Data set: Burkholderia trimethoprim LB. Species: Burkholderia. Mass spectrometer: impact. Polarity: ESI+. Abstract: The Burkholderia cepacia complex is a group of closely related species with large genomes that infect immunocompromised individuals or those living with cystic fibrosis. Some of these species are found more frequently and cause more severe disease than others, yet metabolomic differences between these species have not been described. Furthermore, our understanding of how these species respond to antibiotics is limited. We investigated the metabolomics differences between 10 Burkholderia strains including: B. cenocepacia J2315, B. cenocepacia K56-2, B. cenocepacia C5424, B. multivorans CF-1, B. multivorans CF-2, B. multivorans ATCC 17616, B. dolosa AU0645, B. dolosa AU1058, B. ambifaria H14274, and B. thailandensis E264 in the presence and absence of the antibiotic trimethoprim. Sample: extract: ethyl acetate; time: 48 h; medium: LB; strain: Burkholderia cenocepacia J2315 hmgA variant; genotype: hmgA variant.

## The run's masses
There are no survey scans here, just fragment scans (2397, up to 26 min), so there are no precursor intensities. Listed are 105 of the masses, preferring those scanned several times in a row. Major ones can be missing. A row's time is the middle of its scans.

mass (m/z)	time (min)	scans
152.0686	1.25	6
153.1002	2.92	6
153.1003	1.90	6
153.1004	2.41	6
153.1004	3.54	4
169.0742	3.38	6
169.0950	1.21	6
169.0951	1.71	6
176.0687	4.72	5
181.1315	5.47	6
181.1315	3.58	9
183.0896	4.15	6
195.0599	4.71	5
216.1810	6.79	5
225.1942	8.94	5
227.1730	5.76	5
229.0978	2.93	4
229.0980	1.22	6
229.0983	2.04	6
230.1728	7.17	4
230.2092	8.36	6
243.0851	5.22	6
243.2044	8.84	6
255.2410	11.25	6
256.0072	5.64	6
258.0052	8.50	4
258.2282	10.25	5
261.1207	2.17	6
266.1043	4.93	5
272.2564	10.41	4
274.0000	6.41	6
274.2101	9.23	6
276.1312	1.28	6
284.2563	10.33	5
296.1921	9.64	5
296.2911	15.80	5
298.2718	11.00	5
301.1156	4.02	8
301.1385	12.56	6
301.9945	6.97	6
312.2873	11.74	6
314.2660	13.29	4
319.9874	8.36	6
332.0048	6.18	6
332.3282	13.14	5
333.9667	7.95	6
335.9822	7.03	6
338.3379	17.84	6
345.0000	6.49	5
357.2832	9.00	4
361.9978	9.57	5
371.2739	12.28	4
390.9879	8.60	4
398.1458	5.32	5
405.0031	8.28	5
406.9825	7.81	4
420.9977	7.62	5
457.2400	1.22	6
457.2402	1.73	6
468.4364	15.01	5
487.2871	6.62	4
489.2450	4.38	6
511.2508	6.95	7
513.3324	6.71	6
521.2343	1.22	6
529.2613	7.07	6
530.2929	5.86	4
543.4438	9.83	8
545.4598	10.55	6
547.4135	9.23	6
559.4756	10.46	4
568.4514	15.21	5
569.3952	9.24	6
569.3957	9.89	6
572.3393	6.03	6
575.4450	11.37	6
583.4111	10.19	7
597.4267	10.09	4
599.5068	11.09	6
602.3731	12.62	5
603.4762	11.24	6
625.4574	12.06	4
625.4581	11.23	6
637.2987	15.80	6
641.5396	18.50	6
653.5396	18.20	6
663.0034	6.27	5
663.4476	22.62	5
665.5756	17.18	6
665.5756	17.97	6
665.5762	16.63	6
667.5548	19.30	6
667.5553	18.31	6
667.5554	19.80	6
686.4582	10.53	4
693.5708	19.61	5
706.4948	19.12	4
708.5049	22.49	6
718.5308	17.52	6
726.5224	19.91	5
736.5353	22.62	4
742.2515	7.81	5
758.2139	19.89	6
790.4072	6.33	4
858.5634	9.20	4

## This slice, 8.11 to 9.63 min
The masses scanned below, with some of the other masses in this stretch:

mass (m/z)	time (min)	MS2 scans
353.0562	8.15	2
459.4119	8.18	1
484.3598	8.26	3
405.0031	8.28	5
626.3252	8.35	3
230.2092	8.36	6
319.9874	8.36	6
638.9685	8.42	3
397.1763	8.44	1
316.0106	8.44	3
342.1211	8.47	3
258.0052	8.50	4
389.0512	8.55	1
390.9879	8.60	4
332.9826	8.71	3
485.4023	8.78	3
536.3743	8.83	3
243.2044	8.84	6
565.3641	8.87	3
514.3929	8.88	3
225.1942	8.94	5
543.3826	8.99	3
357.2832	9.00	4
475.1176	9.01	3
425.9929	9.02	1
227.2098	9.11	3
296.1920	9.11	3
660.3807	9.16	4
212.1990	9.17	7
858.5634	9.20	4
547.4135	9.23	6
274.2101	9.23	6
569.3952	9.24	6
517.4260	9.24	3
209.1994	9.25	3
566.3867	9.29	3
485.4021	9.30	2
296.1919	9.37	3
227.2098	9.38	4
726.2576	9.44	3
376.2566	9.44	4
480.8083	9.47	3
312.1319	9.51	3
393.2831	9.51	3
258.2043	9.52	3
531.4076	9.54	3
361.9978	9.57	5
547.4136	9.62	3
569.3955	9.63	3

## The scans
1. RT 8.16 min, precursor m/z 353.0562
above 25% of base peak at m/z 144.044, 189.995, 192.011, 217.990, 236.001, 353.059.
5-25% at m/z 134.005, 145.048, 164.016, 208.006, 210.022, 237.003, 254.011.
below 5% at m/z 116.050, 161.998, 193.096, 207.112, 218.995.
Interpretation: Likely formula C18H12N2O4S ([M+H]+, ion C18H13N2O4S+). Estimated probability 0.99. Likely class: Indoles and derivatives.
Annotated peaks: 116.050 = C8H6N+; 134.005 = C7H4NS+; 144.044 = C9H6NO+; 164.016 = C8H6NOS+; 192.011 = C9H6NO2S+; 208.006 = C9H6NO3S+; 210.022 = C9H8NO3S+; 236.001 = C10H6NO4S+; 353.059 = C18H13N2O4S+ precursor

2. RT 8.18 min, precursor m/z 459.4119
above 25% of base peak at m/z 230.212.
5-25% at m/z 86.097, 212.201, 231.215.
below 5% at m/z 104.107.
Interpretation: Likely formula C13H27NO2 ([2M+H]+, ion C26H55N2O4+). Estimated probability 0.84. Likely class: Fatty Acyls. This ion alone may not settle the call.
Annotated peaks: 86.097 = C5H12N+; 104.107 = C5H14NO+; 212.201 = C13H26NO+; 230.212 = C13H28NO2+

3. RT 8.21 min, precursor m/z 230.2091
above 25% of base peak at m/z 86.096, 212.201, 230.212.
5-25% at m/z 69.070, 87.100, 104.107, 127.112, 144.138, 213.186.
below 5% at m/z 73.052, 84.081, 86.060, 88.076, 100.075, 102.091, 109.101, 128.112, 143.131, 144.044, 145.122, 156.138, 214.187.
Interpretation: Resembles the [M+H]+ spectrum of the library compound (CCCCCCCC(=O)NCCCCCN, m/z 229.2274); the precursor differs by +O -HN. Formula C13H27NO2, [M+H]+. Likely change: NH replaced by O (such as amide to acid). The link is tentative.
Annotated peaks: 69.070 = C5H9+; 86.096 = C5H12N+; 88.076 = C4H10NO+; 104.107 = C5H14NO+; 109.101 = C8H13+; 127.112 = C8H15O+; 144.138 = C8H18NO+ (loss of C5H10O); 145.122 = C8H17O2+ (loss of C5H11N); 156.138 = C9H18NO+ (loss of C4H10O); 212.201 = C13H26NO+ (loss of H2O); 230.212 = C13H28NO2+ precursor

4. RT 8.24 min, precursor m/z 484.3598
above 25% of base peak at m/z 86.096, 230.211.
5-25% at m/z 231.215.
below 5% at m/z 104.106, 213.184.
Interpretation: Formula candidates: C27H50NO6+ 0.76. If C27H50NO6+: assigned ions: 230.211 C13H28NO2+, 213.184 C13H25O2+, 86.096 C5H12N+.

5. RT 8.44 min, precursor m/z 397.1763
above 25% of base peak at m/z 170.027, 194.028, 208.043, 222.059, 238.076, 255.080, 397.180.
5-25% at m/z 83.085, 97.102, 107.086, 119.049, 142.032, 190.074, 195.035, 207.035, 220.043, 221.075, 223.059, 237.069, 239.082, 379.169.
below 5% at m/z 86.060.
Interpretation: Best ion formula, uncertain: C19H29N2O5S+. Estimated probability 0.55.
Annotated peaks: 83.085 = C6H11+; 86.060 = C4H8NO+; 97.102 = C7H13+; 107.086 = C8H11+; 119.049 = C8H7O+; 142.032 = C6H8NOS+; 170.027 = C7H8NO2S+; 190.074 = C10H10N2O2+•; 194.028 = C9H8NO2S+; 195.035 = C9H9NO2S+•; 208.043 = C10H10NO2S+; 220.043 = C11H10NO2S+; 221.075 = C11H13N2OS+; 222.059 = C11H12NO2S+; 223.059 = C11H11O5+; 237.069 = C11H13N2O2S+; 238.076 = C11H14N2O2S+•; 255.080 = C11H15N2O3S+; 379.169 = C19H27N2O4S+ (loss of H2O); 397.180 = C19H29N2O5S+ precursor

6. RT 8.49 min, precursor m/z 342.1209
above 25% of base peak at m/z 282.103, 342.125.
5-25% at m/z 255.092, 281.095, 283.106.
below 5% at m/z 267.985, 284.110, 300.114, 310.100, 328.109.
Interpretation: Likely formula C21H15N3O2 ([M+H]+, ion C21H16N3O2+). Estimated probability 0.96.
Annotated peaks: 255.092 = C18H11N2+ (loss of C3H5NO2); 282.103 = C19H12N3+ (loss of C2H4O2); 342.125 = C21H16N3O2+ precursor
Ranked candidates for C21H15N3O2 [M+H]+: COC(=O)c1cc2c([nH]c3ccccc32)c(-c2c[nH]c3ccccc23)n1 0.45; COC(=O)c1cc2c([nH]c3ccccc32)c(-c2cc3ccccc3[nH]2)n1 0.17; other 0.38

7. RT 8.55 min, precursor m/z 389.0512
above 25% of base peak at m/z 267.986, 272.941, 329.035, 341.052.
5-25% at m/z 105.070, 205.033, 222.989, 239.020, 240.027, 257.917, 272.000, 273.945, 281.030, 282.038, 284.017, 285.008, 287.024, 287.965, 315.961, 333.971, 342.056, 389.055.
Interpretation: Losses from the precursor: CH4S to 341.052. By mass alone: 105.070 C8H9+.

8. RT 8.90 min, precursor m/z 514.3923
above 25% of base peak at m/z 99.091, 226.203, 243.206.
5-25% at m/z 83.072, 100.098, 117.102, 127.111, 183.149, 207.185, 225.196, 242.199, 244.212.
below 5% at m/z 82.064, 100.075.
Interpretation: By mass alone: 117.102 C5H13N2O+, 99.091 C5H11N2+. Formula candidates: C26H52N5O5+ 0.10.

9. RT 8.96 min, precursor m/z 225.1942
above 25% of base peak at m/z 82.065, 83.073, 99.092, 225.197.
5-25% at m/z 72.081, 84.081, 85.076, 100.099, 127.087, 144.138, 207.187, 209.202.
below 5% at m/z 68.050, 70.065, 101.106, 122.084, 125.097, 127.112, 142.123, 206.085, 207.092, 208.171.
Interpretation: Ion formula C13H25N2O+; adduct and structure open. Estimated probability 0.98.
Annotated peaks: 72.081 = C4H10N+; 82.065 = C5H8N+; 84.081 = C5H10N+; 85.076 = C4H9N2+; 99.092 = C5H11N2+; 127.087 = C6H11N2O+ (loss of C7H14); 144.138 = C8H18NO+ (loss of C5H7N); 207.187 = C13H23N2+ (loss of H2O); 225.197 = C13H25N2O+ precursor

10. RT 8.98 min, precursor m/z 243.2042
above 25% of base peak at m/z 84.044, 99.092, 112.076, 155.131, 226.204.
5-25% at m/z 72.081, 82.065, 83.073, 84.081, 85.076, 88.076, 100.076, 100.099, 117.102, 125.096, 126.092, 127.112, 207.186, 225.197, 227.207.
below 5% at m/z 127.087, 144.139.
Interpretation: Ion formula C13H27N2O2+; adduct and structure open. This ion alone may not settle the call. Estimated probability 0.95.
Annotated peaks: 72.081 = C4H10N+; 82.065 = C5H8N+; 84.044 = C4H6NO+; 84.081 = C5H10N+; 85.076 = C4H9N2+; 88.076 = C4H10NO+; 99.092 = C5H11N2+; 100.076 = C5H10NO+; 112.076 = C6H10NO+; 117.102 = C5H13N2O+; 125.096 = C8H13O+; 126.092 = C7H12NO+; 127.087 = C6H11N2O+; 127.112 = C8H15O+; 144.139 = C8H18NO+ (loss of C5H9NO); 207.186 = C13H23N2+ (loss of 2 H2O); 225.197 = C13H25N2O+ (loss of H2O)

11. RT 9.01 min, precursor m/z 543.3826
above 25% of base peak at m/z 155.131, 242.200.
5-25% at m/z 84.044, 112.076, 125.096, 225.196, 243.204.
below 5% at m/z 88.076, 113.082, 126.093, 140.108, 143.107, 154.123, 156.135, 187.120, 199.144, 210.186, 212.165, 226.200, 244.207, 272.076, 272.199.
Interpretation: Best ion formula, uncertain: C26H51N6O6+. Estimated probability 0.53.
Annotated peaks: 84.044 = C4H6NO+; 112.076 = C6H10NO+; 125.096 = C8H13O+; 225.196 = C13H25N2O+
Ranked candidates for C13H25N3O3 [2M+H]+: CCCCCC=CC(=O)NCC(C(C)C)[N+]([O-])=NO (in silico) 0.14; other 0.86

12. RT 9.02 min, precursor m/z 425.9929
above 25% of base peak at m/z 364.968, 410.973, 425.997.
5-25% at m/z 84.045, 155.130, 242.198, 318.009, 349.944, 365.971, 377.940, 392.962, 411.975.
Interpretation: Likely inorganic or metal-containing ion. Estimated probability 0.80.

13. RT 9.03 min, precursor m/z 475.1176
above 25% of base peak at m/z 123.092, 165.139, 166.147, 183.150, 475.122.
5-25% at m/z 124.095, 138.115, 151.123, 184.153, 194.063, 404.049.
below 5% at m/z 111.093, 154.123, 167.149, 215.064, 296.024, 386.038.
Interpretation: By mass alone: 165.139 C10H17N2+, 151.123 C9H15N2+, 123.092 C7H11N2+.

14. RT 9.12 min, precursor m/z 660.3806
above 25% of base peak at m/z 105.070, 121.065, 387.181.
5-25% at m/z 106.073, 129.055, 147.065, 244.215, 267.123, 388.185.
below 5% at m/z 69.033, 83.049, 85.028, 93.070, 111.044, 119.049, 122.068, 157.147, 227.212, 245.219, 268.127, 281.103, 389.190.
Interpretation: By mass alone: 129.055 C6H9O3+, 105.070 C8H9+.

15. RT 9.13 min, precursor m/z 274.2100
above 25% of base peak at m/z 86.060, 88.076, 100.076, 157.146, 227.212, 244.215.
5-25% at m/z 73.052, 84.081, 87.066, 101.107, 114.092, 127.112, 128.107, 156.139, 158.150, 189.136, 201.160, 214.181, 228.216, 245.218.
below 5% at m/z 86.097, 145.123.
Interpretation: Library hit: Fragin; C13H27N3O3; [M+H]+; CCCCCCCC(=O)NCC(C(C)C)[N+]([O-])=NO. Compound class: Organonitrogen compounds.
Annotated peaks: 84.081 = C5H10N+; 86.060 = C4H8NO+; 86.097 = C5H12N+; 88.076 = C4H10NO+; 100.076 = C5H10NO+; 101.107 = C5H13N2+; 114.092 = C6H12NO+; 127.112 = C8H15O+ (*C(=O)CCCCCCC); 128.107 = C7H14NO+; 145.123 = C8H17O2+; 156.139 = C9H18NO+ (*CNC(=O)CCCCCCC); 201.160 = C10H21N2O2+ (loss of C3H7NO); 214.181 = C12H24NO2+ (loss of CH4N2O)

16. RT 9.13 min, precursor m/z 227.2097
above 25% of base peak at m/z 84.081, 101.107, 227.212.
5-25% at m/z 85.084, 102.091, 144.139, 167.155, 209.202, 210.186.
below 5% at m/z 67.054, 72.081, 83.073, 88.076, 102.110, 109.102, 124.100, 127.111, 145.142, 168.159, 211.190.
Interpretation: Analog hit: a known compound | CCCCCCCC(=O)NCCCCCN | [M+H]+ | delta -2.0157 | -H2. Ion C13H27N2O+, neutral C13H26N2O. The scaffold is a hypothesis.
Annotated peaks: 67.054 = C5H7+; 84.081 = C5H10N+; 101.107 = C5H13N2+; 109.102 = C8H13+; 127.111 = C8H15O+; 144.139 = C8H18NO+ (loss of C5H9N); 210.186 = C13H24NO+ (loss of NH3); 227.212 = C13H27N2O+ precursor

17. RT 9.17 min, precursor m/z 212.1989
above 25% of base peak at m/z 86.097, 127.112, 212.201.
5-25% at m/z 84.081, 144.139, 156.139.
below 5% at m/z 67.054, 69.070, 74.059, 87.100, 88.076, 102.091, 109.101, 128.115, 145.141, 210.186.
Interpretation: Likely formula C13H25NO ([M+H]+, ion C13H26NO+). Estimated probability 0.94.
Annotated peaks: 69.070 = C5H9+; 84.081 = C5H10N+; 86.097 = C5H12N+; 88.076 = C4H10NO+; 109.101 = C8H13+; 127.112 = C8H15O+ (loss of C5H11N); 144.139 = C8H18NO+ (loss of C5H8); 156.139 = C9H18NO+ (loss of C4H8); 212.201 = C13H26NO+ precursor
Ranked candidates for C13H25NO [M+H]+: C=CCCCNC(=O)CCCCCCC (in silico) 0.12; 1-(2-methylpyrrolidin-1-yl)octan-1-one, CCCCCCCC(=O)N1CCCC1C 0.04; other 0.84

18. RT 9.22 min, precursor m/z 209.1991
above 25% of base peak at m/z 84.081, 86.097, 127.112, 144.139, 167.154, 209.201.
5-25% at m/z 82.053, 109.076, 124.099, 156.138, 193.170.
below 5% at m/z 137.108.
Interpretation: Ion formula C13H25N2+; adduct and structure open. Estimated probability 0.95.
Annotated peaks: 84.081 = C5H10N+; 86.097 = C5H12N+; 109.076 = C6H9N2+; 167.154 = C10H19N2+ (loss of C3H6); 193.170 = C12H21N2+ (loss of CH4); 209.201 = C13H25N2+ precursor
Ranked candidates for C13H24N2 [M+H]+: CCCCCCCc1ncc(C(C)C)[nH]1 (in silico) 0.13; other 0.87

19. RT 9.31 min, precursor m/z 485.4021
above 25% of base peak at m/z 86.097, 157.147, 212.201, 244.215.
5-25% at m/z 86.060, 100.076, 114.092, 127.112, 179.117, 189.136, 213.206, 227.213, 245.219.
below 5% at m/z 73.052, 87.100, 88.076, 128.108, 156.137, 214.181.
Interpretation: By mass alone: 127.112 C8H15O+, 114.092 C6H12NO+, 100.076 C5H10NO+, 86.097 C5H12N+, 86.060 C4H8NO+. Often a marker: 86.097 (leucine or isoleucine immonium); isomers are possible. Formula candidates: C26H53N4O4+ 0.23.

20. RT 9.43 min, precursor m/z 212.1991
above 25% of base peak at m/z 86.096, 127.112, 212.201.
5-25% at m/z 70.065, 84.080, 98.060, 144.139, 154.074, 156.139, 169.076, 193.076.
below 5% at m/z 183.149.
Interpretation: Ion formula C13H26NO+; adduct and structure open. Estimated probability 1.00.
Annotated peaks: 70.065 = C4H8N+; 84.080 = C5H10N+; 86.096 = C5H12N+; 98.060 = C5H8NO+; 127.112 = C8H15O+ (loss of C5H11N); 144.139 = C8H18NO+ (loss of C5H8); 156.139 = C9H18NO+ (loss of C4H8); 212.201 = C13H26NO+ precursor

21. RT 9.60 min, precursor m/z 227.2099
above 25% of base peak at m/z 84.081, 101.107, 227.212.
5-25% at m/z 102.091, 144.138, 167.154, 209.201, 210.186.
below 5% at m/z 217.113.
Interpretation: Ion formula C13H27N2O+; adduct and structure open. Estimated probability 1.00.
Annotated peaks: 84.081 = C5H10N+; 101.107 = C5H13N2+; 102.091 = C5H12NO+; 144.138 = C8H18NO+ (loss of C5H9N); 167.154 = C10H19N2+ (loss of C3H8O); 209.201 = C13H25N2+ (loss of H2O); 210.186 = C13H24NO+ (loss of NH3); 227.212 = C13H27N2O+ precursor

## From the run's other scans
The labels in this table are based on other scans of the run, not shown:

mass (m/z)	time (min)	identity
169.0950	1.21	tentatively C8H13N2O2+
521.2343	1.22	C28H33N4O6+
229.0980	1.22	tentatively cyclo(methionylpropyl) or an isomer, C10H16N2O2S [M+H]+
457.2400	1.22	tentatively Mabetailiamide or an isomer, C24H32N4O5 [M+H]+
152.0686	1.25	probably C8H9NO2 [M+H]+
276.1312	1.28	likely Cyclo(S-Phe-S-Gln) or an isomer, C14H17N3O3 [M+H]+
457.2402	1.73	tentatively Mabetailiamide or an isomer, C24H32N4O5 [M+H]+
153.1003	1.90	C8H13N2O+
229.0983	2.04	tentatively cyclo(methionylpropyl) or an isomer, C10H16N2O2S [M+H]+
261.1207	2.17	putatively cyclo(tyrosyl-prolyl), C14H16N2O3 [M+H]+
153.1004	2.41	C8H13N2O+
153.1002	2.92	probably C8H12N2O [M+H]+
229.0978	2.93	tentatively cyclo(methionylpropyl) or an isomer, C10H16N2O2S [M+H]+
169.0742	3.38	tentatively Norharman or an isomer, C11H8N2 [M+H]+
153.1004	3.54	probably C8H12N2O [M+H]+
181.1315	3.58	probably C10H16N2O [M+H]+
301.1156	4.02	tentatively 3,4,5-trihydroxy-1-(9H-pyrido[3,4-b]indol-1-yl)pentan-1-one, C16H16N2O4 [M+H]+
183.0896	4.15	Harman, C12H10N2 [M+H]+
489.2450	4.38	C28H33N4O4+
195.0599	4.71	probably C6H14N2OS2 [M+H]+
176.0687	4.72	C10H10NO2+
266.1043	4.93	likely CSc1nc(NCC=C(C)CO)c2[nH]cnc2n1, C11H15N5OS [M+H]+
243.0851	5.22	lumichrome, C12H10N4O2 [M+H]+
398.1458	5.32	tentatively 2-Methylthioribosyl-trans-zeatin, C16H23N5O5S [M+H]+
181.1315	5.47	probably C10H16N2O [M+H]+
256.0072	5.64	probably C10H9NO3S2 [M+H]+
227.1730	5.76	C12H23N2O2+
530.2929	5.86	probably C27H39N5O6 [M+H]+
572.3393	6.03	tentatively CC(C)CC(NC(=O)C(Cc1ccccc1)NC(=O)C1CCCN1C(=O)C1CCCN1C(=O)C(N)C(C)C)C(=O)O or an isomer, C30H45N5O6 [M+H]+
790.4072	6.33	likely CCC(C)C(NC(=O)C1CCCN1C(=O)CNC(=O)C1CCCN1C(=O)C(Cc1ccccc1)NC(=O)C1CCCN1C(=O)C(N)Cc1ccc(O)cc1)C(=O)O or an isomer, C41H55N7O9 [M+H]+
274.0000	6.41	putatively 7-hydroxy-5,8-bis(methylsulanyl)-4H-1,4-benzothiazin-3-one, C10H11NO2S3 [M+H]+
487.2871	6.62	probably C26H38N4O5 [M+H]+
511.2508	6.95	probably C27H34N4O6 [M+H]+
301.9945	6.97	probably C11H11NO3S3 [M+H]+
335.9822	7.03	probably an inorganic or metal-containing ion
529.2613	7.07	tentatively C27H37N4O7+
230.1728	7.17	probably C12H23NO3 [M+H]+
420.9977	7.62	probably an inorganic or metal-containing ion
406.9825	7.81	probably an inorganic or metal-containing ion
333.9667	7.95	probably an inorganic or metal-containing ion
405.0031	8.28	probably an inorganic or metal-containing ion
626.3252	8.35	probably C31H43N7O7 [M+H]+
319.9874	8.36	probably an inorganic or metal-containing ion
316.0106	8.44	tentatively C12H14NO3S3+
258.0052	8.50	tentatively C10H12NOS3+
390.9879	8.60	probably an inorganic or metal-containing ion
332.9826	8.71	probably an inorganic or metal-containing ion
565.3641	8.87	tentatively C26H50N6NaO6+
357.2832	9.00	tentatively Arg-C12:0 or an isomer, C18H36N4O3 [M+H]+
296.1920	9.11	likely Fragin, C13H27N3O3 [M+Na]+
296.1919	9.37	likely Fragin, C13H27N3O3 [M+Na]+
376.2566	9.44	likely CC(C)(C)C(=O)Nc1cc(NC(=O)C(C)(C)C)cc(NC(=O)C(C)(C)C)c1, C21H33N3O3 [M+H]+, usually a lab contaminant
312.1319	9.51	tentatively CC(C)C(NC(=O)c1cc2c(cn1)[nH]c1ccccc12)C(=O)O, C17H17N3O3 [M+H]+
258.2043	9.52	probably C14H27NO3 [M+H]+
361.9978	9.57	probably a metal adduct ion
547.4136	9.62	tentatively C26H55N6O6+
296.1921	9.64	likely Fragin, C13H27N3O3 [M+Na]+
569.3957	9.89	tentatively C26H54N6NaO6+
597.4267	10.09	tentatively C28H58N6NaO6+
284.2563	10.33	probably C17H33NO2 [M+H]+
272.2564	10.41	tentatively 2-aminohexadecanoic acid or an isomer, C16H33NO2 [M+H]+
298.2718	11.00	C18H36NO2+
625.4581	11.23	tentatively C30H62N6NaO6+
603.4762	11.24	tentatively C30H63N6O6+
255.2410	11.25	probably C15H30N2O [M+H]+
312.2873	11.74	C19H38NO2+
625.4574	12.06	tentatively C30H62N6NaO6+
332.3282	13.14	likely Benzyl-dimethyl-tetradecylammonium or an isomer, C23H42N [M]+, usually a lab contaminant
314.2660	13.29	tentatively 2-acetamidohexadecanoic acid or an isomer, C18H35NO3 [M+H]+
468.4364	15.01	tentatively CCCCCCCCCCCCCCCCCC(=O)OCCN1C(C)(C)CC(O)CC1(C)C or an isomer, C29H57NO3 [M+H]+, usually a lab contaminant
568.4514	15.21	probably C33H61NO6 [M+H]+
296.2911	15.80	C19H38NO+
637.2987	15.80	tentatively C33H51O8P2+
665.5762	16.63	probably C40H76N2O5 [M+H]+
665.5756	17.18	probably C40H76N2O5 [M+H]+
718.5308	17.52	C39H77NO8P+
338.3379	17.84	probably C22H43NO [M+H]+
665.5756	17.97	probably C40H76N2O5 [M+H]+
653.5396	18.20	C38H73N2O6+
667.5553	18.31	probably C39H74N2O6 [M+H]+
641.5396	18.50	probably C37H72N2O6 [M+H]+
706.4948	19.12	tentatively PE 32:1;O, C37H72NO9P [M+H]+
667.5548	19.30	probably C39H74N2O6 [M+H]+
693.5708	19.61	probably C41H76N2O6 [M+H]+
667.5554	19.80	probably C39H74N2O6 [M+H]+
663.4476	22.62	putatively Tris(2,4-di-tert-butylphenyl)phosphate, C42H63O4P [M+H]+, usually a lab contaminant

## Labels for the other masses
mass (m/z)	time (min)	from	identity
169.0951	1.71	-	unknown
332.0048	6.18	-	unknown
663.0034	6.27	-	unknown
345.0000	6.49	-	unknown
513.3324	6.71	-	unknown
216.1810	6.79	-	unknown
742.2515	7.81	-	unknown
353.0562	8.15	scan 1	probably C18H12N2O4S [M+H]+
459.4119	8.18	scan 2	probably C13H27NO2 [2M+H]+
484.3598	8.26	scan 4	unknown
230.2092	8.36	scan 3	probably C13H27NO2 [M+H]+
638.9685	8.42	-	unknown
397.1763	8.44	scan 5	tentatively C19H29N2O5S+
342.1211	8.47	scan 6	probably C21H15N3O2 [M+H]+
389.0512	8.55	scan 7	unknown
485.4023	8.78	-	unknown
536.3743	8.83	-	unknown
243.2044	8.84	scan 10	probably C13H27N2O2+
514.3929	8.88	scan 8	unknown
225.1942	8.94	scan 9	C13H25N2O+
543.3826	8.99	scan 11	tentatively C26H51N6O6+
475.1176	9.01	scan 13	unknown
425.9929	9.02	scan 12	probably an inorganic or metal-containing ion
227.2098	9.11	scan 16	probably C13H26N2O [M+H]+
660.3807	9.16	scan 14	unknown
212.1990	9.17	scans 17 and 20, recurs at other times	probably C13H25NO [M+H]+ (perhaps background, or a peak's tail)
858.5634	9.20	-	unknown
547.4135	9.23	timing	probably [2M+H]+ of the molecule that gives 274.2101 (putatively Fragin)
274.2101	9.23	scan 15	putatively Fragin, C13H27N3O3 [M+H]+
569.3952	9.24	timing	probably [2M+Na]+ of the molecule that gives 274.2101 (putatively Fragin)
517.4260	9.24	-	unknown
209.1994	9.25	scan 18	C13H25N2+
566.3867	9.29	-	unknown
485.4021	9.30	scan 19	unknown
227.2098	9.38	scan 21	C13H27N2O+
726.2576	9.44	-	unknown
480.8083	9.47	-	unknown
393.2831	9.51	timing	probably [M+NH4]+ of the molecule that gives 376.2566 (C21H33N3O3), usually a lab contaminant
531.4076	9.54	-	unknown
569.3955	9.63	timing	probably [2M+Na]+ of the molecule that gives 296.1921 (likely Fragin)
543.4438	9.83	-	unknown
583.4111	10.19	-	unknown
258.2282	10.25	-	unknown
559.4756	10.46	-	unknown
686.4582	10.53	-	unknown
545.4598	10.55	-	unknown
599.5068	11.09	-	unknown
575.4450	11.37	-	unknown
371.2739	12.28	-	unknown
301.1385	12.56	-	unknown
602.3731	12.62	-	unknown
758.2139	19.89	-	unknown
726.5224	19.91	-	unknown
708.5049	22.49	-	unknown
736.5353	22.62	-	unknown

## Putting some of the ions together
- At 9.23 min, 3 masses probably come from one molecule, putatively Fragin (C13H27N3O3): 274.2101 [M+H]+, 547.4135 [2M+H]+ and 569.3952 [2M+Na]+.
- At 9.44 min, 2 masses probably come from one molecule, likely CC(C)(C)C(=O)Nc1cc(NC(=O)C(C)(C)C)cc(NC(=O)C(C)(C)C)c1 (C21H33N3O3), usually a lab contaminant: 376.2566 [M+H]+ and 393.2831 [M+NH4]+.
- At 9.64 min, 2 masses probably come from one molecule, likely Fragin (C13H27N3O3): 296.1921 [M+Na]+ and 569.3955 [2M+Na]+.